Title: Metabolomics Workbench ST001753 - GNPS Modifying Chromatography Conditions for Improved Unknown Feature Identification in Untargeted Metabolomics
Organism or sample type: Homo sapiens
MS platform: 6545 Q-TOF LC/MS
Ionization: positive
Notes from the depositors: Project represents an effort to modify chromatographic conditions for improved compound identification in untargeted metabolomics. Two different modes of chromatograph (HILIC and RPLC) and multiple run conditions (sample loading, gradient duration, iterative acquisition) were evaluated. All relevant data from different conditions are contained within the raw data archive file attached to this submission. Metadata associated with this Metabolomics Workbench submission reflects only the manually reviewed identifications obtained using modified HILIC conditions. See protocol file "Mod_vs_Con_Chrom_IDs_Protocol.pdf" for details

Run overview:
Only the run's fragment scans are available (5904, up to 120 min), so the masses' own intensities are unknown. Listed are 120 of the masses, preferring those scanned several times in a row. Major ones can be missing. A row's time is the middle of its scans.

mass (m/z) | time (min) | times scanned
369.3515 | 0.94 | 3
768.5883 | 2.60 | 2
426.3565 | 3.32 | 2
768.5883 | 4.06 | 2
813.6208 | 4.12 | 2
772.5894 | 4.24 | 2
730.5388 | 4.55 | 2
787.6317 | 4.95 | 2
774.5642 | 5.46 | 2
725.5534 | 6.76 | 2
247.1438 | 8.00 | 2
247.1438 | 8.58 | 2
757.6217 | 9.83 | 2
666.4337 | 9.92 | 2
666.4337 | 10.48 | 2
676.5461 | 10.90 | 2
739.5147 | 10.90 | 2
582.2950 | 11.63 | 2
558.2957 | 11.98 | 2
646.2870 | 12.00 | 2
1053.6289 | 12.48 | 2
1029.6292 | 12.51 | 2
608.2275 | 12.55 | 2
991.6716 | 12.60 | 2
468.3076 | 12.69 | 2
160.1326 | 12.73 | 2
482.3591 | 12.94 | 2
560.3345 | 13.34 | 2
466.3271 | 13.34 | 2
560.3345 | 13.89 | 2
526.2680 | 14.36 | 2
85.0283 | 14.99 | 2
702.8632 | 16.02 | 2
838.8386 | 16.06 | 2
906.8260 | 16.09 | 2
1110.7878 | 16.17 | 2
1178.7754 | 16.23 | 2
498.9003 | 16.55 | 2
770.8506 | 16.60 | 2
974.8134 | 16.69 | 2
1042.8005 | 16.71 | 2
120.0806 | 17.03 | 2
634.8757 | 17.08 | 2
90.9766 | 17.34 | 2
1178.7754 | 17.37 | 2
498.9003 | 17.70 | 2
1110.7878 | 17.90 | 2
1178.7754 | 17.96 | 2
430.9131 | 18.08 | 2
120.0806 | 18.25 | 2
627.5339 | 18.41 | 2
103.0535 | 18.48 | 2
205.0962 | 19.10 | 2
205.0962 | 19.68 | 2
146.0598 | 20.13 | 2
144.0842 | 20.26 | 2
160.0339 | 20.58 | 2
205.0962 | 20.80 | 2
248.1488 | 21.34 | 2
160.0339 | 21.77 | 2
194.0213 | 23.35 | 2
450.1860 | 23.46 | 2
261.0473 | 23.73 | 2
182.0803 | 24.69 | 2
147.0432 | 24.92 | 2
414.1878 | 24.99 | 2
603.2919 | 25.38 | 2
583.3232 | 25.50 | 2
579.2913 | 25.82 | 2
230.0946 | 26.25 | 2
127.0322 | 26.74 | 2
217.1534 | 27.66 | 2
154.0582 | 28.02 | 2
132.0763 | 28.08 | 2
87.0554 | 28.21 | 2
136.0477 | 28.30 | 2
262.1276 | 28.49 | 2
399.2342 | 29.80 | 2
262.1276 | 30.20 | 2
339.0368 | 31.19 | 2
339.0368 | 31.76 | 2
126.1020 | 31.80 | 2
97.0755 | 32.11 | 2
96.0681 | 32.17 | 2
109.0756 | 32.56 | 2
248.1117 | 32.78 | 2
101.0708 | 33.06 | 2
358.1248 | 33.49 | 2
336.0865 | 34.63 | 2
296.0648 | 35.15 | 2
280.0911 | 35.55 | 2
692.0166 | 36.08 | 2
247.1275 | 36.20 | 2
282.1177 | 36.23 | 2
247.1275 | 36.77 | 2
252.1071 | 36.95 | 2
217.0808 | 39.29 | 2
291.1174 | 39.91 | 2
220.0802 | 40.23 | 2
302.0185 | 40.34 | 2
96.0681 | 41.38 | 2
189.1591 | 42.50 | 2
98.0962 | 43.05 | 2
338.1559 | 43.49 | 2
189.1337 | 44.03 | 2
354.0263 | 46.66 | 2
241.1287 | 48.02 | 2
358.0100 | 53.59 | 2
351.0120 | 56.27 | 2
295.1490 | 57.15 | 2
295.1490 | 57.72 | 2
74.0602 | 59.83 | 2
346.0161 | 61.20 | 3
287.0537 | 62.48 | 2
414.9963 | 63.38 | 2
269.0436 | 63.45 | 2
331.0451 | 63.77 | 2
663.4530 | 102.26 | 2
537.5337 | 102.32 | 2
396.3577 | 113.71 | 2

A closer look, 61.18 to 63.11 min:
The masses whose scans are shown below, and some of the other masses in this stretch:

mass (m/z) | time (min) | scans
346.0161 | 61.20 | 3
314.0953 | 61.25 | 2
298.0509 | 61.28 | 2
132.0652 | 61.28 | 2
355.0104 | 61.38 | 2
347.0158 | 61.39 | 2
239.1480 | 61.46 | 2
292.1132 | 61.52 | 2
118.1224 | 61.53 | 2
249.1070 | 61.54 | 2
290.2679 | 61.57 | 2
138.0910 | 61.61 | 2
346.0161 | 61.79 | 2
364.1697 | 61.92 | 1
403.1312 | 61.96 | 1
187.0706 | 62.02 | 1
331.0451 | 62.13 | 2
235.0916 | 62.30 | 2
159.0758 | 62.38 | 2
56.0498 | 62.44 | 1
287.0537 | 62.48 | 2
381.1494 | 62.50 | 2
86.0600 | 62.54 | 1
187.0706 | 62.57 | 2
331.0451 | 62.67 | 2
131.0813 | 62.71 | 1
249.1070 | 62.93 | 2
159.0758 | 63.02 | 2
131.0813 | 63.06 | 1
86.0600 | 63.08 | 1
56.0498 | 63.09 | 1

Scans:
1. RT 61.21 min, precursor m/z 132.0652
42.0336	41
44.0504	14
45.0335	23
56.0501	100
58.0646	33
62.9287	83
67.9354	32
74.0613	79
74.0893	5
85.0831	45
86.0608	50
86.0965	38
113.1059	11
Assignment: Fragments: 86.0608 C4H8NO+, 56.0501 C3H6N+. Composition C5H10NO3+; not identified further. Possibly formed in the source.

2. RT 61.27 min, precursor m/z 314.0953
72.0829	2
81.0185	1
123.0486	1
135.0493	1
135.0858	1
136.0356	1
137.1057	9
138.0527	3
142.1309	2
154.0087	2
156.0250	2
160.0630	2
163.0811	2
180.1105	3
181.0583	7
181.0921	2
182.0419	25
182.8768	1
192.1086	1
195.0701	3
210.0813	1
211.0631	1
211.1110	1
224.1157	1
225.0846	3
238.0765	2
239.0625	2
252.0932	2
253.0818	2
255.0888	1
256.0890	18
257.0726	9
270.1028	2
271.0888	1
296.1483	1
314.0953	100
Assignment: [M+Na]+ of C10H17N3O7; best candidate, uncertain: NC(=O)CN(CCN(CC(=O)O)CC(=O)O)CC(=O)O. Estimated probability 0.51. Likely class: Carboxylic acids and derivatives.
Ranked candidates for C10H17N3O7 [M+Na]+: 0.51 NC(=O)CN(CCN(CC(=O)O)CC(=O)O)CC(=O)O; 0.04 O=C(O)CNC(=O)CNCCN(CC(=O)O)CC(=O)O (in silico); 0.45 not listed

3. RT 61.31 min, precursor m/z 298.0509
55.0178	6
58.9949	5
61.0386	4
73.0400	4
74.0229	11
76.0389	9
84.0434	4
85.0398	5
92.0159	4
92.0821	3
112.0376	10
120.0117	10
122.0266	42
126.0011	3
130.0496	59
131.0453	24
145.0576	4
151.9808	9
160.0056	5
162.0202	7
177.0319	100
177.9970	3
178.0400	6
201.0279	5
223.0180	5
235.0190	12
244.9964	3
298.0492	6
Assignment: Assigned ions: 177.0319 C5H9N2O3S+, 131.0453 C4H7N2O3+, 130.0496 C5H8NO3+, 122.0266 C3H8NO2S+. Likely Cystinylglycine, NC(CSSCC(N)C(=O)NCC(=O)O)C(=O)O or a close isomer (C8H15N3O5S2, [M+H]+). Estimated probability 0.80. Likely class: Carboxylic acids and derivatives.

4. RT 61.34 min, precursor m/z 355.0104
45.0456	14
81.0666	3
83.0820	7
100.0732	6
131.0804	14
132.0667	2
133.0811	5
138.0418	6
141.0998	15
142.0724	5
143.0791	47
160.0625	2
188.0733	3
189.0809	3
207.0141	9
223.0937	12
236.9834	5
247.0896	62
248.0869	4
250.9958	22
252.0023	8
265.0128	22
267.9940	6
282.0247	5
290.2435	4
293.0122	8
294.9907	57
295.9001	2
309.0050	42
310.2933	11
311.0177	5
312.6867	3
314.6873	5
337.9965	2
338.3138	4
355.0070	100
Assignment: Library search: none. Formula: undetermined. Neutral losses: CH2O2 to 309.0050, C2H4O2 to 294.9907. Low-mass fragments fit 131.0804 C5H11N2O2+.

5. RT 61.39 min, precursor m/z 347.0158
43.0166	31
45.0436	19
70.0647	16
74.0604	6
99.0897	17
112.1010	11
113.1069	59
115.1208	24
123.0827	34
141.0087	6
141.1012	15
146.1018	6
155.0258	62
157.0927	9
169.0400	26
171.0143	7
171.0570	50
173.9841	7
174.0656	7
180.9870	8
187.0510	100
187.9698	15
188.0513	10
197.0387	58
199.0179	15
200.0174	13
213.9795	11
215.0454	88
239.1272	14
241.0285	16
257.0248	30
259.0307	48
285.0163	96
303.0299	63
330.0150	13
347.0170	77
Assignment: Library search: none. Formula: undetermined. Low-mass fragments fit 113.1069 C6H13N2+, 74.0604 C3H8NO+, 70.0647 C4H8N+, 43.0166 C2H3O+.

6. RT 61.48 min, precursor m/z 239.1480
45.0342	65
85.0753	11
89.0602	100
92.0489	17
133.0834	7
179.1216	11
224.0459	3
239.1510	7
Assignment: Peaks explained: 89.0602 C4H9O2+, 45.0342 C2H5O+. Likely pentaethylene glycol, OCCOCCOCCOCCOCCO or a close isomer (C10H22O6, [M+H]+). Estimated probability 0.77. Likely class: Organooxygen compounds.
Ranked candidates for C10H22O6 [M+H]+: 0.32 pentaethylene glycol, OCCOCCOCCOCCOCCO; 0.68 not listed

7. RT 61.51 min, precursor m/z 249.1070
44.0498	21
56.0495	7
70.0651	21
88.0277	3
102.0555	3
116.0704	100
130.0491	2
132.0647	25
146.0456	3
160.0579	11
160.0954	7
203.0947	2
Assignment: Peaks explained: 132.0647 C5H10NO3+, 116.0704 C5H10NO2+, 70.0651 C4H8N+, 56.0495 C3H6N+, 44.0498 C2H6N+. [M+H]+ of C9H16N2O6; a weak lead is 2-[2-[bis(carboxymethyl)amino]ethyl-methylamino]acetic acid, CN(CCN(CC(=O)O)CC(=O)O)CC(=O)O or something close to it. Estimated probability 0.51. Likely class: Carboxylic acids and derivatives.
Ranked candidates for C9H16N2O6 [M+H]+: 0.30 2-[2-[bis(carboxymethyl)amino]ethyl-methylamino]acetic acid, CN(CCN(CC(=O)O)CC(=O)O)CC(=O)O; 0.06 CC(NCCN(CC(=O)O)CC(=O)O)C(=O)O (in silico); 0.64 not listed

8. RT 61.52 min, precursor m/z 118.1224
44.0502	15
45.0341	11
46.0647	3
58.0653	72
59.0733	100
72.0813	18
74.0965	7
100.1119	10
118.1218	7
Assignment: Assigned product ions: 72.0813 C4H10N+, 58.0653 C3H8N+. Likely N,N-Diethylethanolamine, CCN(CC)CCO (C6H15NO, [M+H]+). Estimated probability 0.80. Likely class: Organonitrogen compounds.
Ranked candidates for C6H15NO [M+H]+: 0.80 N,N-Diethylethanolamine, CCN(CC)CCO; 0.20 not listed

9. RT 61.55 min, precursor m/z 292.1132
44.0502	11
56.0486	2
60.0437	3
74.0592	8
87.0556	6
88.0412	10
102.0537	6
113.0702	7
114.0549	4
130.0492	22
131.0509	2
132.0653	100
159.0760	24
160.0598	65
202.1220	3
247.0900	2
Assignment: Peaks explained: 160.0598 C6H10NO4+, 159.0760 C6H11N2O3+, 132.0653 C5H10NO3+. [M+H]+ of C10H17N3O7; best candidate, uncertain: NC(=O)CN(CCN(CC(=O)O)CC(=O)O)CC(=O)O. Estimated probability 0.67. Likely class: Carboxylic acids and derivatives.
Ranked candidates for C10H17N3O7 [M+H]+: 0.67 NC(=O)CN(CCN(CC(=O)O)CC(=O)O)CC(=O)O; 0.33 not listed

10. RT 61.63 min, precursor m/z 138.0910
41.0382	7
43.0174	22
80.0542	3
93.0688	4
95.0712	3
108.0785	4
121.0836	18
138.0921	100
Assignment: Tentative composition C8H12NO+. This spectrum alone may not be enough to confirm it. Estimated probability 0.75.
Ranked candidates for C8H12NO [M]+: 0.15 1-hydroxy-3,4,5-trimethylpyridin-1-ium, Cc1c[n+](O)cc(C)c1C; 0.10 1-hydroxy-2,4,6-trimethylpyridin-1-ium, Cc1cc(C)[n+](O)c(C)c1; 0.03 1-hydroxy-2,3,5-trimethylpyridin-1-ium, Cc1cc(C)c(C)[n+](O)c1; 0.72 not listed

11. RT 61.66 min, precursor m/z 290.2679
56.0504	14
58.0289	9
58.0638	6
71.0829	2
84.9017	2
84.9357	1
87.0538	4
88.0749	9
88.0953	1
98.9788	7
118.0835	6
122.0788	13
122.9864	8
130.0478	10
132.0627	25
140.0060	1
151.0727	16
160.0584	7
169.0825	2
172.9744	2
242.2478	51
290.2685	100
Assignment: Fragment formulas: 242.2478 C15H32NO+, 56.0504 C3H6N+. Likely formula C16H35NO3 ([M+H]+, ion C16H36NO3+).

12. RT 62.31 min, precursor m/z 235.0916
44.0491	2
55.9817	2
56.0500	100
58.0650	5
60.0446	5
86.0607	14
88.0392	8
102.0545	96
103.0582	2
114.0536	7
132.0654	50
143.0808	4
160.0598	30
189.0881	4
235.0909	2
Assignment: Fragment formulas: 160.0598 C6H10NO4+, 132.0654 C5H10NO3+, 102.0545 C4H8NO2+, 88.0392 C3H6NO2+, 86.0607 C4H8NO+, 56.0500 C3H6N+. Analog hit: EDTA | O=C(O)CN(CCN(CC(=O)O)CC(=O)O)CC(=O)O | [M+H]+ | delta -58.0055 | -C2H2O2. So [M+H]+ of C8H14N2O6. The formula is firmer than the structure.

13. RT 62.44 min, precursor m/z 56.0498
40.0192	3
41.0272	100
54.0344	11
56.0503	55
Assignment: Tentative composition C3H6N+. Possibly formed in the source. Estimated probability 0.55.

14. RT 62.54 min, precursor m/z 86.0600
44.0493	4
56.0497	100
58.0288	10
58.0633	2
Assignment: Assigned ions: 58.0288 C2H4NO+, 56.0497 C3H6N+. Likely formula C4H7NO ([M+H]+, ion C4H8NO+). Estimated probability 0.95.

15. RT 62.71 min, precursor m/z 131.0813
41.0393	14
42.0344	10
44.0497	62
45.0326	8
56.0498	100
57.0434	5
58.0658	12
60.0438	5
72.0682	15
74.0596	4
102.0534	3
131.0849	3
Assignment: Fragment formulas: 58.0658 C3H8N+, 56.0498 C3H6N+, 44.0497 C2H6N+, 41.0393 C3H5+. Likely formula C5H10N2O2 ([M+H]+, ion C5H11N2O2+). Estimated probability 0.97. Likely class: Carboxylic acids and derivatives.
Ranked candidates for C5H10N2O2 [M+H]+: 0.33 2-imidazolidin-1-ylacetic acid, O=C(O)CN1CCNC1; 0.67 not listed

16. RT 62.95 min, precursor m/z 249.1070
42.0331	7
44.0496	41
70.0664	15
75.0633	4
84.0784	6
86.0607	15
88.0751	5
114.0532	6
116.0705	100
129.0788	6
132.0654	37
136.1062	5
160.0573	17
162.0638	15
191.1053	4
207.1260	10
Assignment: Assigned product ions: 132.0654 C5H10NO3+, 116.0705 C5H10NO2+, 86.0607 C4H8NO+, 44.0496 C2H6N+. Likely formula C9H16N2O6 ([M+H]+, ion C9H17N2O6+). Estimated probability 0.94. Likely class: Carboxylic acids and derivatives.
Ranked candidates for C9H16N2O6 [M+H]+: 0.38 2-[2-[bis(carboxymethyl)amino]ethyl-methylamino]acetic acid, CN(CCN(CC(=O)O)CC(=O)O)CC(=O)O; 0.03 CC(NCCN(CC(=O)O)CC(=O)O)C(=O)O (in silico); 0.59 not listed

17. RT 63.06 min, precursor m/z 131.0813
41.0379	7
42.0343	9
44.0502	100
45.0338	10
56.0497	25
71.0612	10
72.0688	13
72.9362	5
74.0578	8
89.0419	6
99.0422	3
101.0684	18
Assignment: Fragments: 71.0612 C3H7N2+, 56.0497 C3H6N+, 45.0338 C2H5O+, 44.0502 C2H6N+, 42.0343 C2H4N+, 41.0379 C3H5+. Likely formula C5H10N2O2 ([M+H]+, ion C5H11N2O2+). Estimated probability 0.95. Likely class: Carboxylic acids and derivatives.
Ranked candidates for C5H10N2O2 [M+H]+: 0.32 2-imidazolidin-1-ylacetic acid, O=C(O)CN1CCNC1; 0.68 not listed

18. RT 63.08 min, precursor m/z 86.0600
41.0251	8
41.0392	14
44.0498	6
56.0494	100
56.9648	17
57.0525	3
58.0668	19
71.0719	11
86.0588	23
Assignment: Peaks explained: 56.0494 C3H6N+, 44.0498 C2H6N+, 41.0392 C3H5+. Likely formula C4H7NO ([M+H]+, ion C4H8NO+). Estimated probability 0.94.

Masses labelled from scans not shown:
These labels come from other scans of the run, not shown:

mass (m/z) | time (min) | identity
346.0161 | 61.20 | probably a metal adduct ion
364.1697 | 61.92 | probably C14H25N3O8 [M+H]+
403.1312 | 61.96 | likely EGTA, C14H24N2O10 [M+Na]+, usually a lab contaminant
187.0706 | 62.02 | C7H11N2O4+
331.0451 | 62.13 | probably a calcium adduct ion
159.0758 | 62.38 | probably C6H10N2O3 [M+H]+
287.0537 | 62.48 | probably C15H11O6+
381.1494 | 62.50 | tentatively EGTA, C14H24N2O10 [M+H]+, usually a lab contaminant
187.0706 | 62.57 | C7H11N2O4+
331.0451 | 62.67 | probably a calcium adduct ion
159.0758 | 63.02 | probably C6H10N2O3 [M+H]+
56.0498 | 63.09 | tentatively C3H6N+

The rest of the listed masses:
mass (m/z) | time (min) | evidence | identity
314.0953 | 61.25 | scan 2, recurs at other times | tentatively NC(=O)CN(CCN(CC(=O)O)CC(=O)O)CC(=O)O, C10H17N3O7 [M+Na]+, usually a lab contaminant (perhaps background, or a peak's tail)
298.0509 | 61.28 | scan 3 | likely Cystinylglycine or an isomer, C8H15N3O5S2 [M+H]+
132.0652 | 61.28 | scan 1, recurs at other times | probably C5H10NO3+ (perhaps background, or a peak's tail)
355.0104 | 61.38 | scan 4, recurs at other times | unknown (perhaps background, or a peak's tail)
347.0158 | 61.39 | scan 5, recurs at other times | unknown (perhaps background, or a peak's tail)
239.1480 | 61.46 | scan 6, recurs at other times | likely pentaethylene glycol or an isomer, C10H22O6 [M+H]+, usually a lab contaminant (perhaps background, or a peak's tail)
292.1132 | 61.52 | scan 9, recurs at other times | tentatively NC(=O)CN(CCN(CC(=O)O)CC(=O)O)CC(=O)O, C10H17N3O7 [M+H]+, usually a lab contaminant (perhaps background, or a peak's tail)
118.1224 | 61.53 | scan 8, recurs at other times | likely N,N-Diethylethanolamine, C6H15NO [M+H]+, usually a lab contaminant (perhaps background, or a peak's tail)
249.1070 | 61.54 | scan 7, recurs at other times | tentatively 2-[2-[bis(carboxymethyl)amino]ethyl-methylamino]acetic acid or an isomer, C9H16N2O6 [M+H]+, usually a lab contaminant (perhaps background, or a peak's tail)
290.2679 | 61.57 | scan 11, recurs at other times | probably C16H35NO3 [M+H]+ (perhaps background, or a peak's tail)
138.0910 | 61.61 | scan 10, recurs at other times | tentatively C8H12NO+ (perhaps background, or a peak's tail)
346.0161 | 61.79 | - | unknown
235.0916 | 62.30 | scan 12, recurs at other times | probably C8H14N2O6 [M+H]+ (perhaps background, or a peak's tail)
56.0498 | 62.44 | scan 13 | tentatively C3H6N+
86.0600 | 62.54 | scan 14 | probably C4H7NO [M+H]+
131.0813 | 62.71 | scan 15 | probably C5H10N2O2 [M+H]+
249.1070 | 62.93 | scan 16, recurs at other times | probably C9H16N2O6 [M+H]+ (perhaps background, or a peak's tail)
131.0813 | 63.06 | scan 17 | probably C5H10N2O2 [M+H]+
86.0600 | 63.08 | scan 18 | probably C4H7NO [M+H]+